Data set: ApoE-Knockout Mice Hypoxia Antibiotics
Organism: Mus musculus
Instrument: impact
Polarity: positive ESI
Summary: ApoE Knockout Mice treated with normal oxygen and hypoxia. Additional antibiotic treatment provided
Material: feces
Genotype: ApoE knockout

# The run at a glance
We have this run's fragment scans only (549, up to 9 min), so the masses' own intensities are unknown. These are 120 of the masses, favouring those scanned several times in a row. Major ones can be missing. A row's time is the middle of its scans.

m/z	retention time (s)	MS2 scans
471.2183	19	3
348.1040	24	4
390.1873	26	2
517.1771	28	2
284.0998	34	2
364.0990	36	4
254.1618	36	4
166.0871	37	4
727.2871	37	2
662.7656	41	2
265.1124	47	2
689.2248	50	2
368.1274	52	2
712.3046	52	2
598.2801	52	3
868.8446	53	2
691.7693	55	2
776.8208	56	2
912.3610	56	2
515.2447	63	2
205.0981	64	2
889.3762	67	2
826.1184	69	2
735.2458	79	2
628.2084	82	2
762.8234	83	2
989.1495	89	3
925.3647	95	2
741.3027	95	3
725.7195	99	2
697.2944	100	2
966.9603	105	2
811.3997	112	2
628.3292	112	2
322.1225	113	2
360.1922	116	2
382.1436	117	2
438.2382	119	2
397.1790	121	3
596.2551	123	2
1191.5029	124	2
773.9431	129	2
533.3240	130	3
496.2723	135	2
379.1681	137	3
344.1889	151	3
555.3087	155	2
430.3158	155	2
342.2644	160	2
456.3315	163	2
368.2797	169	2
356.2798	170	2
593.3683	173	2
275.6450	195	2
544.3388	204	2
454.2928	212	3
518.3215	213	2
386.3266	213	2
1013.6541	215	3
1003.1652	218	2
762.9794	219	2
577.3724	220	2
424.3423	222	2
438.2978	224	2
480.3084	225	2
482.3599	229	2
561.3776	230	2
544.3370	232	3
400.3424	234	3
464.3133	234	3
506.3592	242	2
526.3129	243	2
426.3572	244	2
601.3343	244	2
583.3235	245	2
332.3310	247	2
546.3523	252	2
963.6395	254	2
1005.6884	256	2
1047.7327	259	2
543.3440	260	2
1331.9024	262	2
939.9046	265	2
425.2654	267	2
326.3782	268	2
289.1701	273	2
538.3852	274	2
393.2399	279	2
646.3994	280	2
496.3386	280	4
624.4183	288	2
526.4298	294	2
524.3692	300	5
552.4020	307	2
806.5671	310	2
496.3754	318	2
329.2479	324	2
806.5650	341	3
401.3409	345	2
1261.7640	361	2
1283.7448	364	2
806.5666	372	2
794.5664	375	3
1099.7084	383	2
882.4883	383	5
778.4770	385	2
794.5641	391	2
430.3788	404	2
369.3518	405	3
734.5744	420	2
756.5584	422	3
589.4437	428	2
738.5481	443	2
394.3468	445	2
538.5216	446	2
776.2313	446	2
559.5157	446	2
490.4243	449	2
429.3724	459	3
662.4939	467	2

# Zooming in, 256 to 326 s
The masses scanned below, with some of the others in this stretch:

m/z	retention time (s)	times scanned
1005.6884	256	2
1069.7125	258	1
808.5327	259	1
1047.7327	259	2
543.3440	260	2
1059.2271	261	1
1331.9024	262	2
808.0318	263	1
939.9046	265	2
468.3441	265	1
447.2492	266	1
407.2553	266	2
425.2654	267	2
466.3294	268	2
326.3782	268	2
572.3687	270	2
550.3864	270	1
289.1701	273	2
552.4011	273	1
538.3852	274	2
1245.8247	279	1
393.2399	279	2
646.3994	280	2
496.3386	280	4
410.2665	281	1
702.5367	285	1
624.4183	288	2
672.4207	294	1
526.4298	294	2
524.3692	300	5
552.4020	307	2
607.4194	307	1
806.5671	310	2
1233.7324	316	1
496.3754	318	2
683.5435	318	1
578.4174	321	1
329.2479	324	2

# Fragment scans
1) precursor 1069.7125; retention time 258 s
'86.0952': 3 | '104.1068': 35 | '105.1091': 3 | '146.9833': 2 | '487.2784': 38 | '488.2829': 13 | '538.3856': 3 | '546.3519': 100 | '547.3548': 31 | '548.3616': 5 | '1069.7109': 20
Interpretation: Ion formula C52H108N2NaO14P2+; adduct and structure open. Much of the strong signal is not assigned to this ion.

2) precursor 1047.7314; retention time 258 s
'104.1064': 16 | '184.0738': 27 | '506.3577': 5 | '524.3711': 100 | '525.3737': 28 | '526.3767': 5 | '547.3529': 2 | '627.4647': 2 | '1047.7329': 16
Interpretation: Ion formula C52H109N2O14P2+; adduct and structure open. Much of the strong signal is not assigned to this ion.

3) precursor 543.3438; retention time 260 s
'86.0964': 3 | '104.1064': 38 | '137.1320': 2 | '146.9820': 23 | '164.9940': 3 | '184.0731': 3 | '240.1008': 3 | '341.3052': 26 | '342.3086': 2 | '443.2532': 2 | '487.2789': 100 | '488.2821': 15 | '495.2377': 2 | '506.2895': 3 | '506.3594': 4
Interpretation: Tentatively the lipid LPS 18:0 (C24H48NO9P, [M+NH4]+). This ion alone may not settle the call.
Peaks:
  m/z 104.1064 C5H14NO+
  m/z 341.3052 C21H41O3+
  m/z 487.2789 C20H44N2O9P+ loss of C4H8

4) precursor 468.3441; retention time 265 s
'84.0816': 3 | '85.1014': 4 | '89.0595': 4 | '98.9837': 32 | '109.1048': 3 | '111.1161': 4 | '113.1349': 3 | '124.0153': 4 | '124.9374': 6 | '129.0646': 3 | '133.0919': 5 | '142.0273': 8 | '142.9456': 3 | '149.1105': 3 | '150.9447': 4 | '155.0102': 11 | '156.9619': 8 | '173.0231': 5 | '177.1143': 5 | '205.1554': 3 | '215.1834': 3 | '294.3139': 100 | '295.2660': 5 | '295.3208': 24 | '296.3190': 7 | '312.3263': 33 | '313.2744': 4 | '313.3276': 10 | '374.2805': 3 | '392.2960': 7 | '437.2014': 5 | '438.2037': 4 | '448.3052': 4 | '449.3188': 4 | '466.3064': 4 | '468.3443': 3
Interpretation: Tentatively the lipid LPE O-18:0 (C23H50NO6P, [M+H]+).
Peaks:
  m/z 98.9837 H4O4P+
  m/z 142.0273 C2H9NO4P+
  m/z 155.0102 C3H8O5P+
  m/z 294.3139 C20H40N+
  m/z 312.3263 C20H42NO+ loss of C3H9O5P
  m/z 468.3443 C23H51NO6P+ (precursor)

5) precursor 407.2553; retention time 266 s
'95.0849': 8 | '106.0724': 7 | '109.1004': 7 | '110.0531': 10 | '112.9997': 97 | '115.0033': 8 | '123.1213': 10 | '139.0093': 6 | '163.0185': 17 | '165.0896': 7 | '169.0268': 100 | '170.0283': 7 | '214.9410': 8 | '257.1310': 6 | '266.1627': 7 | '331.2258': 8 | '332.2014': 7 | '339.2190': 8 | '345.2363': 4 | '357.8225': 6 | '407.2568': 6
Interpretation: C20H40O6P+; most likely C20H39O6P as [M+H]+. No structure assigned. This scan alone may not settle the call.
Candidates, with the chance of each:
  11% CCCCCCCCCCCCCCCC(=O)OCC1COP(=O)(OC)O1 as [M+H]+ (in silico)
  6% CCCCCCCCCCCCCCCC(=O)OCC(O)COP(=O)(O)OC as [M+H-H2O]+
  83% something else
Peaks:
  m/z 95.0849 C7H11+
  m/z 109.1004 C8H13+
  m/z 112.9997 CH6O4P+
  m/z 169.0268 C4H10O5P+
  m/z 407.2568 C20H40O6P+ (precursor)

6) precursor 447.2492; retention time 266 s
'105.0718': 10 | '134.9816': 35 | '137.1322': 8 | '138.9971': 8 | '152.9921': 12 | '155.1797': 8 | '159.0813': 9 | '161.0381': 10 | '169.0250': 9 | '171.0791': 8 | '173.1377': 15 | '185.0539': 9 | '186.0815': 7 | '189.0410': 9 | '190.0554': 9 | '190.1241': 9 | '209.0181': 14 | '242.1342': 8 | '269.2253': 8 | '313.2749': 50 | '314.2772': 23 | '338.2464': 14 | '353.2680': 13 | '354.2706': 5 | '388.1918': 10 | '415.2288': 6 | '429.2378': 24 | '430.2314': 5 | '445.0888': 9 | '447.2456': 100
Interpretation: Ion formula probably C20H41NaO7P+. This ion alone may not settle the call.
Peaks:
  m/z 134.9816 CH5NaO4P+
  m/z 137.1322 C10H17+
  m/z 152.9921 CH7NaO5P+
  m/z 155.1797 C11H23+
  m/z 159.0813 C11H11O+
  m/z 209.0181 C4H11NaO6P+
  m/z 313.2749 C19H37O3+ loss of CH4NaO4P
  m/z 338.2464 C20H34O4+•
  m/z 353.2680 C19H38NaO4+ loss of CH3O3P
  m/z 429.2378 C20H39NaO6P+ loss of H2O
  m/z 447.2456 C20H41NaO7P+ (precursor)

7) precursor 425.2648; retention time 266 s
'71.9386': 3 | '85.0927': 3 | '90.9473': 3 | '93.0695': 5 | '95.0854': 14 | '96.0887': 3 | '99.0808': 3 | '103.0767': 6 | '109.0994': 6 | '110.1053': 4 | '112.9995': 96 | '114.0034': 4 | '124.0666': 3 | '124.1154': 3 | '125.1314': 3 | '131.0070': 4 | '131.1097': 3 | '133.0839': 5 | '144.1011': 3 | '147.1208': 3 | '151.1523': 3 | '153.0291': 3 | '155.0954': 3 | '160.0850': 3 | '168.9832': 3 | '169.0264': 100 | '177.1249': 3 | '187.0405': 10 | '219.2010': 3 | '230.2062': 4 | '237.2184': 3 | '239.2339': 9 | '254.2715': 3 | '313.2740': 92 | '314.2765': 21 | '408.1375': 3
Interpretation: Tentatively CCCCCCCCCCCCCCCC(=O)OCC(O)COP(=O)(O)OC or a related isomer (C20H41O7P, [M+H]+). Class: Glycerophospholipids.
Peaks:
  m/z 93.0695 C7H9+
  m/z 95.0854 C7H11+
  m/z 112.9995 CH6O4P+
  m/z 169.0264 C4H10O5P+
  m/z 313.2740 C19H37O3+ loss of CH5O4P

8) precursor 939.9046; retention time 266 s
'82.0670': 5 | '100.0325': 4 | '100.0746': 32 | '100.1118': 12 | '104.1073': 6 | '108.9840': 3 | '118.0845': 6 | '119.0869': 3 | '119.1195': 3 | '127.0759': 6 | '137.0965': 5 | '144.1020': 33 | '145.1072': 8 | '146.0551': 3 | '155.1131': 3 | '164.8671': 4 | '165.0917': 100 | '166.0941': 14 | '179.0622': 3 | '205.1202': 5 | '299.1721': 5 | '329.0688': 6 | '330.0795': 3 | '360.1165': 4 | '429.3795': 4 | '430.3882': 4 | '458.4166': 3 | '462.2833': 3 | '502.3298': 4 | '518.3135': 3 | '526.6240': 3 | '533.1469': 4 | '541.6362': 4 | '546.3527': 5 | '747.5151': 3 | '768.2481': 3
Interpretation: Small ions: 127.0759 C7H11O2+, 104.1073 C5H14NO+, 100.1118 C6H14N+.

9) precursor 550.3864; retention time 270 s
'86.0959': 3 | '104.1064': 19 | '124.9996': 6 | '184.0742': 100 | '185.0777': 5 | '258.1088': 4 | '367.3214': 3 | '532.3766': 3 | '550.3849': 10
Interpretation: Level 3: LPC 20:1 | C28H56NO7P | [M+H]+.
Peaks:
  m/z 104.1064 C5H14NO+
  m/z 124.9996 C2H6O4P+
  m/z 184.0742 C5H15NO4P+
  m/z 550.3849 C28H57NO7P+ (precursor)

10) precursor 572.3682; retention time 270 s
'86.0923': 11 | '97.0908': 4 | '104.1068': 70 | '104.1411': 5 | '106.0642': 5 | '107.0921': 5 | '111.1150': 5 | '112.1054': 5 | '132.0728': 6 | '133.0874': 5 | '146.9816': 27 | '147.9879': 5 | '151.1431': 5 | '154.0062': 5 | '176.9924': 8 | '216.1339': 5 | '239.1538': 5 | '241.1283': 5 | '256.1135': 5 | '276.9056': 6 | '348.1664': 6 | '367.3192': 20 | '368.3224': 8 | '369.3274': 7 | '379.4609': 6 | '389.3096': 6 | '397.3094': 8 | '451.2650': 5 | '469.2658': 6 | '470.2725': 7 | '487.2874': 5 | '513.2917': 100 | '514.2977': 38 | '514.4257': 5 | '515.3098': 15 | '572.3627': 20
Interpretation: Comes out with scan 9, and the two masses fit one molecule, C28H56NO7P, as [M+H]+ there and [M+Na]+ here. The ion is then C28H56NNaO7P+.
Peaks:
  m/z 104.1068 C5H14NO+
  m/z 106.0642 C7H8N+
  m/z 146.9816 C2H5NaO4P+
  m/z 176.9924 C3H7NaO5P+
  m/z 469.2658 C23H43NaO6P+ loss of C5H13NO
  m/z 513.2917 C25H47NaO7P+ loss of C3H9N
  m/z 515.3098 C25H49NaO7P+ loss of C3H7N
  m/z 572.3627 C28H56NNaO7P+ (precursor)

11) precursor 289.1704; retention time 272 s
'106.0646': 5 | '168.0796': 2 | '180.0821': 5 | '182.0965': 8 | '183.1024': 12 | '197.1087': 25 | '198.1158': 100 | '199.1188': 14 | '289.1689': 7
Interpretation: Tentatively DTPD, Cc1ccccc1Nc1ccc(Nc2ccccc2C)cc1 (C20H20N2, [M+H]+). Class: Benzene and substituted derivatives.
Candidates for C20H20N2 [M+H]+, with the chance of each:
  68% DTPD, Cc1ccccc1Nc1ccc(Nc2ccccc2C)cc1
  8% 1-N,4-N-bis(4-methylphenyl)benzene-1,4-diamine, Cc1ccc(Nc2ccc(Nc3ccc(C)cc3)cc2)cc1
  3% 1-N,4-N-bis(3-methylphenyl)benzene-1,4-diamine, Cc1cccc(Nc2ccc(Nc3cccc(C)c3)cc2)c1
  21% something else
Peaks:
  m/z 106.0646 C7H8N+ loss of C13H13N
  m/z 180.0821 C13H10N+ loss of C7H11N
  m/z 182.0965 C13H12N+ loss of C7H9N
  m/z 197.1087 C13H13N2+ loss of C7H8
  m/z 198.1158 C13H14N2+•
  m/z 289.1689 C20H21N2+ (precursor)

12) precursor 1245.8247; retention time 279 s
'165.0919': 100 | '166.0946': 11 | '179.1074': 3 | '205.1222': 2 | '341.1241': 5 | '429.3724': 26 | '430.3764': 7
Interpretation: Ion formula probably C70H117O18+. Class: Prenol lipids.
Peaks:
  m/z 165.0919 C10H13O2+
  m/z 341.1241 C16H21O8+
  m/z 429.3724 C29H49O2+

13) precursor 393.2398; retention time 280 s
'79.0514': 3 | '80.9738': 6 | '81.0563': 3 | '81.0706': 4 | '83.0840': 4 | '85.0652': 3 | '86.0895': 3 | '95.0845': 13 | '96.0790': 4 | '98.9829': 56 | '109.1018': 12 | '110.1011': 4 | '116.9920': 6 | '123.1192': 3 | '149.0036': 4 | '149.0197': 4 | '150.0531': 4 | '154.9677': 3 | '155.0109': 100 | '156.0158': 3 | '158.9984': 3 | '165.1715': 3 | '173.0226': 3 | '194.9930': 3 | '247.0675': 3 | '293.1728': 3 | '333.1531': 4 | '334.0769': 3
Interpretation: Ion formula probably C19H38O6P+. This scan alone may not settle the call.
Peaks:
  m/z 80.9738 H2O3P+
  m/z 95.0845 C7H11+
  m/z 109.1018 C8H13+
  m/z 155.0109 C3H8O5P+

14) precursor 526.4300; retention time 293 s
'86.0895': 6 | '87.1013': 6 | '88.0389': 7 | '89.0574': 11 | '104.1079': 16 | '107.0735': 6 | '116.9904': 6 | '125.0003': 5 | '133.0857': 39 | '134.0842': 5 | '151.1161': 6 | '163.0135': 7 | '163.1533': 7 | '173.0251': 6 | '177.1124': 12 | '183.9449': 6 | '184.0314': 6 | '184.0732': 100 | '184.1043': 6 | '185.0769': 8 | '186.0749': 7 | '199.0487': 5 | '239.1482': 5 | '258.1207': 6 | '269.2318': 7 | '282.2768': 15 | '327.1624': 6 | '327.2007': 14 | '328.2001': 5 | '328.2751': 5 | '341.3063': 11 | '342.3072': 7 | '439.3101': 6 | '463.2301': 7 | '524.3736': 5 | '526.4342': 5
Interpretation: Small ions: 104.1079 C5H14NO+, 88.0389 C3H6NO2+. Possible markers: 104.1079 (choline).

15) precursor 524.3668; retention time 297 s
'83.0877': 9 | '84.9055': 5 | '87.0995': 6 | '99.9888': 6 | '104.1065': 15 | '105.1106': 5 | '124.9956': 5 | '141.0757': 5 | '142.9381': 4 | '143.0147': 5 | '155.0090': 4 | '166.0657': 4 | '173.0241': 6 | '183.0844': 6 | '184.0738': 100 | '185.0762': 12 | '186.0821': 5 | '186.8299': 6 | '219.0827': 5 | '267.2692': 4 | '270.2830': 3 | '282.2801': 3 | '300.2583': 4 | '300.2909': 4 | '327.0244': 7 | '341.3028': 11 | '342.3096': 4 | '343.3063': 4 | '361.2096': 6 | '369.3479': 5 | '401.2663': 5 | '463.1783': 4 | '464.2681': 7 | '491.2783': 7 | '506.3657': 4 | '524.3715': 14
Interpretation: Ion formula C26H55NO7P+; adduct and structure open. Class: Glycerophospholipids. This scan alone may not settle the call.
Peaks:
  m/z 104.1065 C5H14NO+
  m/z 184.0738 C5H15NO4P+
  m/z 267.2692 C18H35O+
  m/z 341.3028 C21H41O3+ loss of C5H14NO4P
  m/z 401.2663 C18H42O7P+ loss of C8H13N
  m/z 524.3715 C26H55NO7P+ (precursor)

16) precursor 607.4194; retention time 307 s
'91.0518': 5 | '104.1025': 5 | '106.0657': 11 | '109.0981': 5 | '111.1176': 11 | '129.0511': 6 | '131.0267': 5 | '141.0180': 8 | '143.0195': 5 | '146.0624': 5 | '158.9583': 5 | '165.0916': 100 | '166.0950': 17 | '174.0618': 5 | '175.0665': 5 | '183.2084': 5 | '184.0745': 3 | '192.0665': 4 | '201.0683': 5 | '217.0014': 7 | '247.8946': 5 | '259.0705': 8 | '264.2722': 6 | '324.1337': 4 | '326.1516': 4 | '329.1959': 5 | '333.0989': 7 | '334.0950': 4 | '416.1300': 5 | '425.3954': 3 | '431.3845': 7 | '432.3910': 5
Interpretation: Ion formula probably C35H59O8+. Class: Prenol lipids.
Peaks:
  m/z 111.1176 C8H15+
  m/z 141.0180 C6H5O4+
  m/z 165.0916 C10H13O2+
  m/z 201.0683 C16H9+
  m/z 329.1959 C17H29O6+

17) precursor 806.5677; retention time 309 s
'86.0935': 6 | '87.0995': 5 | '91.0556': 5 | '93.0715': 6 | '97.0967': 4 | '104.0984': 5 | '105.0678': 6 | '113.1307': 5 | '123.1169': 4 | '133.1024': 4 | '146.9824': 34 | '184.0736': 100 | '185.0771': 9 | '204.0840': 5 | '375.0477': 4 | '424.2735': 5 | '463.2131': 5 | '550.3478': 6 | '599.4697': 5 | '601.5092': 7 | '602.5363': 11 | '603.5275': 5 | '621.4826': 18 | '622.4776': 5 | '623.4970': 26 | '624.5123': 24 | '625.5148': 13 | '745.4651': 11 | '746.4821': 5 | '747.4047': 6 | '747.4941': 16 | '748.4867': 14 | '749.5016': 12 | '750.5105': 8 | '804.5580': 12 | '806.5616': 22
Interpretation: C46H81NO8P+; most likely C46H80NO8P as [M+H]+. No structure assigned. Class: Glycerophospholipids.
Peaks:
  m/z 123.1169 C9H15+
  m/z 184.0736 C5H15NO4P+
  m/z 550.3478 C27H53NO8P+
  m/z 599.4697 C38H63O5+
  m/z 621.4826 C34H70O7P+ loss of C12H11NO
  m/z 622.4776 C33H69NO7P+ loss of C13H12O
  m/z 747.4941 C43H72O8P+ loss of C3H9N
  m/z 748.4867 C42H71NO8P+ loss of C4H10
  m/z 749.5016 C42H72NO8P+•
  m/z 750.5105 C42H73NO8P+ loss of C4H8

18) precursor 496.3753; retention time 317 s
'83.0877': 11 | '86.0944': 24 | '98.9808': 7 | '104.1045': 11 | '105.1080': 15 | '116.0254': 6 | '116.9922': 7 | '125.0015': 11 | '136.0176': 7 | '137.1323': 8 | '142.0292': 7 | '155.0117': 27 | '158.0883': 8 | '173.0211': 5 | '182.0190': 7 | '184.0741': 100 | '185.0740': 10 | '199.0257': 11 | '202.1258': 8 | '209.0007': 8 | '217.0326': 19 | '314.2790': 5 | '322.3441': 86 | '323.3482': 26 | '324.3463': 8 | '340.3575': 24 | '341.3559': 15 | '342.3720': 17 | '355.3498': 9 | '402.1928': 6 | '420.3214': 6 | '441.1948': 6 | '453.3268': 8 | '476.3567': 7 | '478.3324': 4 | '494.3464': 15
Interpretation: Ion formula C25H55NO6P+; adduct and structure open. This scan alone may not settle the call.

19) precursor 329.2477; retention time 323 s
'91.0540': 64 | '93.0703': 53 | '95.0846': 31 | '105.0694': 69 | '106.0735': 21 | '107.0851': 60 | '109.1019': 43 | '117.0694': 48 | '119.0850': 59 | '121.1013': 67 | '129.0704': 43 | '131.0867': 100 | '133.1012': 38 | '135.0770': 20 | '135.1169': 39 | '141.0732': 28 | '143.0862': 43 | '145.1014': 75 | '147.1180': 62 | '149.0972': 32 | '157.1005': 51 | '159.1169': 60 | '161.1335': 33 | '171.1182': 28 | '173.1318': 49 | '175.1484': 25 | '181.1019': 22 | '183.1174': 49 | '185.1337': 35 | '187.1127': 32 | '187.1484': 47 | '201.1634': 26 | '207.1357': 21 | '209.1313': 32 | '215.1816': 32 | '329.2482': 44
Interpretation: Ion formula C22H33O2+; adduct and structure open.
Peaks:
  m/z 91.0540 C7H7+
  m/z 93.0703 C7H9+
  m/z 95.0846 C7H11+
  m/z 105.0694 C8H9+
  m/z 107.0851 C8H11+
  m/z 109.1019 C8H13+
  m/z 117.0694 C9H9+
  m/z 119.0850 C9H11+
  m/z 121.1013 C9H13+
  m/z 129.0704 C10H9+
  m/z 133.1012 C10H13+ loss of C12H20O2
  m/z 135.1169 C10H15+ loss of C12H18O2
  m/z 143.0862 C11H11+ loss of C11H22O2
  m/z 145.1014 C11H13+ loss of C11H20O2
  m/z 147.1180 C11H15+ loss of C11H18O2
  m/z 149.0972 C10H13O+ loss of C12H20O
  m/z 157.1005 C12H13+ loss of C10H20O2
  m/z 159.1169 C12H15+ loss of C10H18O2
  m/z 161.1335 C12H17+ loss of C10H16O2
  m/z 173.1318 C13H17+ loss of C9H16O2
  m/z 175.1484 C13H19+ loss of C9H14O2
  m/z 183.1174 C14H15+ loss of C8H18O2
  m/z 185.1337 C14H17+ loss of C8H16O2
  m/z 187.1127 C13H15O+ loss of C9H18O
  m/z 187.1484 C14H19+ loss of C8H14O2
  m/z 201.1634 C15H21+ loss of C7H12O2
  m/z 329.2482 C22H33O2+ (precursor)

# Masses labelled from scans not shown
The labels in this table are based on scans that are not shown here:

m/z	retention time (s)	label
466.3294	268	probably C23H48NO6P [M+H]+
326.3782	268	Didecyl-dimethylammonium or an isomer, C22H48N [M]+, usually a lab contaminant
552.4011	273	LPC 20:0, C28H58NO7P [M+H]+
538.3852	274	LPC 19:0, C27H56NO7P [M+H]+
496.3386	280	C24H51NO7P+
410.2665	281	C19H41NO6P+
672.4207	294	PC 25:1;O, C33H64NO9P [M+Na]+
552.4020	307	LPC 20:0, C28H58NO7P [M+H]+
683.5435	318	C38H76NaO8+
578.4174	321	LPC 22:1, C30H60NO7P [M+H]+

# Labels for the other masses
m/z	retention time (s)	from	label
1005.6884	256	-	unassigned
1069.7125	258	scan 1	probably C52H108N2NaO14P2+ (the spectrum may be mixed)
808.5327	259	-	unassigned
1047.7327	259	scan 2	probably C52H109N2O14P2+ (the spectrum may be mixed)
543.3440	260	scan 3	tentatively LPS 18:0, C24H48NO9P [M+NH4]+
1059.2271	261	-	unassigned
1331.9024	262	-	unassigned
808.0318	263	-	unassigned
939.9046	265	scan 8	unassigned
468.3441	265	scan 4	tentatively LPE O-18:0, C23H50NO6P [M+H]+
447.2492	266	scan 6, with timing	probably [M+Na]+ of the molecule that gives 425.2654 (tentatively CCCCCCCCCCCCCCCC(=O)OCC(O)COP(=O)(O)OC or an isomer)
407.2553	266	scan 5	probably C20H39O6P [M+H]+
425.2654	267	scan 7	tentatively CCCCCCCCCCCCCCCC(=O)OCC(O)COP(=O)(O)OC or an isomer, C20H41O7P [M+H]+
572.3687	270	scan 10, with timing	probably [M+Na]+ of the molecule that gives 550.3864 (LPC 20:1)
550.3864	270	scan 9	LPC 20:1, C28H56NO7P [M+H]+
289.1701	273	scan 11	tentatively DTPD, C20H20N2 [M+H]+, usually a lab contaminant
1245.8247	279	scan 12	tentatively C70H117O18+
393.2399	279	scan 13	tentatively C19H38O6P+
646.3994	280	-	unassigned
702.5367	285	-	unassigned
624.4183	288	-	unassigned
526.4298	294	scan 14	unassigned
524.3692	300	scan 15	probably C26H55NO7P+
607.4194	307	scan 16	tentatively C35H59O8+
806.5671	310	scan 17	probably C46H80NO8P [M+H]+
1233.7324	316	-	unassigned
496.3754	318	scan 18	probably C25H55NO6P+
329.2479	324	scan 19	C22H33O2+

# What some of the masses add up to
- At 267 s, 2 masses probably come from one molecule, tentatively CCCCCCCCCCCCCCCC(=O)OCC(O)COP(=O)(O)OC or an isomer (C20H41O7P): 425.2654 [M+H]+ and 447.2492 [M+Na]+.
- At 270 s, 2 masses probably come from one molecule, LPC 20:1 (C28H56NO7P): 550.3864 [M+H]+ and 572.3687 [M+Na]+.